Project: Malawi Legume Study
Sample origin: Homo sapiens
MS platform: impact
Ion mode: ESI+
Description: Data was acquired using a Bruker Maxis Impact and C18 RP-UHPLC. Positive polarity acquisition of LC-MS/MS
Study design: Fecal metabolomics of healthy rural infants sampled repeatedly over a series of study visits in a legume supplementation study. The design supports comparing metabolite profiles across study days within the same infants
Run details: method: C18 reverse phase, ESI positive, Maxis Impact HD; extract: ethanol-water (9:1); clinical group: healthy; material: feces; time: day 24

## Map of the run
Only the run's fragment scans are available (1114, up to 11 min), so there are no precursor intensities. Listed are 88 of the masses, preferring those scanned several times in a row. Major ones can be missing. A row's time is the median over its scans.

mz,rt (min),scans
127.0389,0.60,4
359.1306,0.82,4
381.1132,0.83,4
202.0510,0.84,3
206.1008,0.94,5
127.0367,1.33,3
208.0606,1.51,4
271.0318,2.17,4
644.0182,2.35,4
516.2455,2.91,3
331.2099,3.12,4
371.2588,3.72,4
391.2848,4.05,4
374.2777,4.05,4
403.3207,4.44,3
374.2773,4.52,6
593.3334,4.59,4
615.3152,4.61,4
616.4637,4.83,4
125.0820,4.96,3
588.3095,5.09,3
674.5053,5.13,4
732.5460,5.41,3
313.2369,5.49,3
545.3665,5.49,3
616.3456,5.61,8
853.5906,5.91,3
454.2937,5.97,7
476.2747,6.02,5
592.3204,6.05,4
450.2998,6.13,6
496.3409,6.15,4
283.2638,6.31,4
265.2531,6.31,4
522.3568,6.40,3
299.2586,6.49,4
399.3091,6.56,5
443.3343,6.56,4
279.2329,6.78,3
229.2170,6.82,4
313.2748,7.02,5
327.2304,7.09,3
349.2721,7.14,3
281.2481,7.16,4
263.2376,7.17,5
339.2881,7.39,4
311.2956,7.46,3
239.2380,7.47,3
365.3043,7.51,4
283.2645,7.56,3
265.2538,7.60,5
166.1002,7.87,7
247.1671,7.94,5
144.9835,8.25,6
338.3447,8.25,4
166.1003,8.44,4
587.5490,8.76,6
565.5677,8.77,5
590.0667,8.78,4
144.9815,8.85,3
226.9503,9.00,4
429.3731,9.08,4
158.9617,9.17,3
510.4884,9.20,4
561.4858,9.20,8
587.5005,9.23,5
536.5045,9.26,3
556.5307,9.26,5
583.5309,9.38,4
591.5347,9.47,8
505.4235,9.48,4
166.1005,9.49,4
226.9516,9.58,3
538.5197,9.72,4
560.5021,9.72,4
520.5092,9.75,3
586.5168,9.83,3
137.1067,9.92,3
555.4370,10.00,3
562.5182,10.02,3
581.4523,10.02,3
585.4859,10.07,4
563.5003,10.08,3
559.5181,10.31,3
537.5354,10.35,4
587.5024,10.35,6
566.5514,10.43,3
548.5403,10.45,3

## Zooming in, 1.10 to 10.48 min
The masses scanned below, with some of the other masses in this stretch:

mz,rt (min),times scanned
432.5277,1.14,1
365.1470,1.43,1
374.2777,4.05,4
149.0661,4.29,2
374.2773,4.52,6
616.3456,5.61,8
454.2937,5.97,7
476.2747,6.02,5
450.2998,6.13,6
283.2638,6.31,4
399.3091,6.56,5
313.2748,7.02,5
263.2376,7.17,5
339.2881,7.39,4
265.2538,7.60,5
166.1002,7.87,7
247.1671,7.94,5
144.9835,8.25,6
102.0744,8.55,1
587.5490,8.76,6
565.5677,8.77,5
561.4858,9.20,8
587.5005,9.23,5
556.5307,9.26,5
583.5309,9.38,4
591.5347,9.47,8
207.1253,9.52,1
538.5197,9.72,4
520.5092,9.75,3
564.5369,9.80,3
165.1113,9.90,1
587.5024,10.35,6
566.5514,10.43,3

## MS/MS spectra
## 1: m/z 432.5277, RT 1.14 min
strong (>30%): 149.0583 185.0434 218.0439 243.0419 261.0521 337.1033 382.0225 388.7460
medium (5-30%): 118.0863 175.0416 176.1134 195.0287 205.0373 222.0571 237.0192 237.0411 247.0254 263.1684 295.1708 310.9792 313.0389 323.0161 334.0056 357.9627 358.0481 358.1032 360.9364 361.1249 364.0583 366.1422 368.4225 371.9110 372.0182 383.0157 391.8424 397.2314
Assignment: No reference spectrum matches. No formula scored well. Fragments with one fitting formula: 118.0863 C5H12NO2+.

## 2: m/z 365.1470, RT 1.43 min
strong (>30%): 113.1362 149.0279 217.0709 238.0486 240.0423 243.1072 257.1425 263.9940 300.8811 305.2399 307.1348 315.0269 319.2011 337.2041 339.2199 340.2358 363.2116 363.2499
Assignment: Best ion formula, uncertain: C19H22N2NaO4+. This ion alone may not settle the call.

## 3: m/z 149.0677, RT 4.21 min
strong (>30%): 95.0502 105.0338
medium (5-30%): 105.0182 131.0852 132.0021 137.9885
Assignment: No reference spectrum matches. No formula scored well. Fragments with one fitting formula: 105.0182 C3H5O4+.

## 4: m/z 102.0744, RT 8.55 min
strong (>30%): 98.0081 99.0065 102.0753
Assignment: Best ion formula, uncertain: C4H9N2O+. What was isolated is the M+1 isotope of that ion.

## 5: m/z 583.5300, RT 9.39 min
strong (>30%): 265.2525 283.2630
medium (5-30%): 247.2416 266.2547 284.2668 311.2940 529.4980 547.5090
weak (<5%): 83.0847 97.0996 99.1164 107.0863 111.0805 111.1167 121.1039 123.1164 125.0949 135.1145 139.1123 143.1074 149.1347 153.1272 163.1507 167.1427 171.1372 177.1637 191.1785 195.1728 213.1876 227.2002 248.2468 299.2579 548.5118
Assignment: Composition C36H71O5+; not identified further. (p = 0.99) Class: Fatty Acyls.

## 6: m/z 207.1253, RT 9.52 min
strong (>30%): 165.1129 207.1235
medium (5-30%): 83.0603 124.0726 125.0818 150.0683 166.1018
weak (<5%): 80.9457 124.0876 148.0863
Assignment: Assigned product ions: 165.1129 C8H13N4+, 125.0818 C5H9N4+, 83.0603 C4H7N2+. Composition C10H15N4O+; not identified further. (p = 0.97)

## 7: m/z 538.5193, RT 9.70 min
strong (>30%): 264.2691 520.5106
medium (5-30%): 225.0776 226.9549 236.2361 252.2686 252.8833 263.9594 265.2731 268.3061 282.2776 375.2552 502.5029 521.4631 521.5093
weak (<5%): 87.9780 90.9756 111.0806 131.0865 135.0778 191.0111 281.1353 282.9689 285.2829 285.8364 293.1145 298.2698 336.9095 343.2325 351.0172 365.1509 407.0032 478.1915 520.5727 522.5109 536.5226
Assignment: Fragments are those of a ceramide. Mass fits Cer 18:1;O2/16:0, C34H67NO3, as [M+H]+. Double-bond positions are not determined.

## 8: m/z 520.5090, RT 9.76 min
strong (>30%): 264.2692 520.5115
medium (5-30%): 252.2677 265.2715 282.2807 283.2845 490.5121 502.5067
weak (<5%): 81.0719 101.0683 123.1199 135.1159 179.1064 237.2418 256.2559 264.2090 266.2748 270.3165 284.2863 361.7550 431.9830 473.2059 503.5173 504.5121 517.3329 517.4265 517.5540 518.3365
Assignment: Elutes with scan 7, and the two masses fit one molecule, C34H67NO3, as [M+H]+ there and [M+H-H2O]+ here. That would make the ion C34H66NO2+.

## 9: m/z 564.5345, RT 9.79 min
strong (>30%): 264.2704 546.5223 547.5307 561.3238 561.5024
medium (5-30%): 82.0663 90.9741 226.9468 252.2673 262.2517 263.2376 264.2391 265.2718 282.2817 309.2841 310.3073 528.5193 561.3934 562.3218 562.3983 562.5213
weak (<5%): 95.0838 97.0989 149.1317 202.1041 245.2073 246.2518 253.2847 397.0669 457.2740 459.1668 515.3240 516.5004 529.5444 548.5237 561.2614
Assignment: [M+H]+ of Cer 18:1;O2/18:1, C36H69NO3 (rule-based lipid annotation).

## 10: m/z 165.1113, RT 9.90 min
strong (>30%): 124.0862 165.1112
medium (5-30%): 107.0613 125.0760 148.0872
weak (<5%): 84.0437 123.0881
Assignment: Composition C6H14N4Na+; not identified further. This ion alone may not settle the call. (p = 0.92)

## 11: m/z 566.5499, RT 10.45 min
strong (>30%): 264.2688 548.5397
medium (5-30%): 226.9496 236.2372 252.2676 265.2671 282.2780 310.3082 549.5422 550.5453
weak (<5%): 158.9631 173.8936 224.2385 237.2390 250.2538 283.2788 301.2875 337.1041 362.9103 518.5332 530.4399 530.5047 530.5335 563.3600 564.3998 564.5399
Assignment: Cer 18:1;O2/18:0, C36H71NO3, [M+H]+; ceramide by its class-specific fragments. Double-bond positions are not determined.

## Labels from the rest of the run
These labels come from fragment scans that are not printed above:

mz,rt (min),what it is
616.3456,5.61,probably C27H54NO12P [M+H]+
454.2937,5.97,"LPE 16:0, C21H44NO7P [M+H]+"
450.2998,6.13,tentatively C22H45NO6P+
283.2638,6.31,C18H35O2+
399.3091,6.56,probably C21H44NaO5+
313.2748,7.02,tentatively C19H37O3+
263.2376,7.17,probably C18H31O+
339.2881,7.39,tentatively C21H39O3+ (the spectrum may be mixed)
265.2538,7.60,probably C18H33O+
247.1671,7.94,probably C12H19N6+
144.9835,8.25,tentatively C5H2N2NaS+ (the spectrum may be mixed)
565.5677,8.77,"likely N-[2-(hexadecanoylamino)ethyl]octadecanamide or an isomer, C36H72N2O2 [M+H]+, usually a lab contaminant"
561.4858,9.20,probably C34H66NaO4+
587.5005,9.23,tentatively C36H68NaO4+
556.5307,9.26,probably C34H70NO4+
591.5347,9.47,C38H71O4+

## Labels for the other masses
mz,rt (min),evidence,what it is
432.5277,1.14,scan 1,unknown
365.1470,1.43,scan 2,tentatively C19H22N2NaO4+
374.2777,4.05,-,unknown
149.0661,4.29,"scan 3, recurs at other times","unknown (perhaps background, or a peak's tail)"
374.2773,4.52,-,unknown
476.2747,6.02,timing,probably [M+Na]+ of the molecule that gives 454.2937 (LPE 16:0)
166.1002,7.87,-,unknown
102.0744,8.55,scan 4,perhaps an isotope peak of C4H9N2O+
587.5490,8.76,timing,"probably [M+Na]+ of the molecule that gives 565.5677 (likely N-[2-(hexadecanoylamino)ethyl]octadecanamide or an isomer), usually a lab contaminant"
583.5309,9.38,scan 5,C36H71O5+
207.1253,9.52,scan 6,C10H15N4O+
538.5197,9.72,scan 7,"Cer 18:1;O2/16:0, C34H67NO3 [M+H]+"
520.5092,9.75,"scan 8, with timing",probably [M+H-H2O]+ of the molecule that gives 538.5197 (Cer 18:1;O2/16:0)
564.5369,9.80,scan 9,"Cer 18:1;O2/18:1, C36H69NO3 [M+H]+"
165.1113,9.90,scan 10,probably C6H14N4Na+
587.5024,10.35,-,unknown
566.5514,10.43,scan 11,"Cer 18:1;O2/18:0, C36H71NO3 [M+H]+"

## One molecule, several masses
- At 5.97 min, 2 masses probably come from one molecule, LPE 16:0 (C21H44NO7P): 454.2937 [M+H]+ and 476.2747 [M+Na]+.
- At 8.77 min, 2 masses probably come from one molecule, likely N-[2-(hexadecanoylamino)ethyl]octadecanamide or an isomer (C36H72N2O2), usually a lab contaminant: 565.5677 [M+H]+ and 587.5490 [M+Na]+.
- At 9.72 min, 2 masses probably come from one molecule, Cer 18:1;O2/16:0 (C34H67NO3): 538.5197 [M+H]+ and 520.5092 [M+H-H2O]+.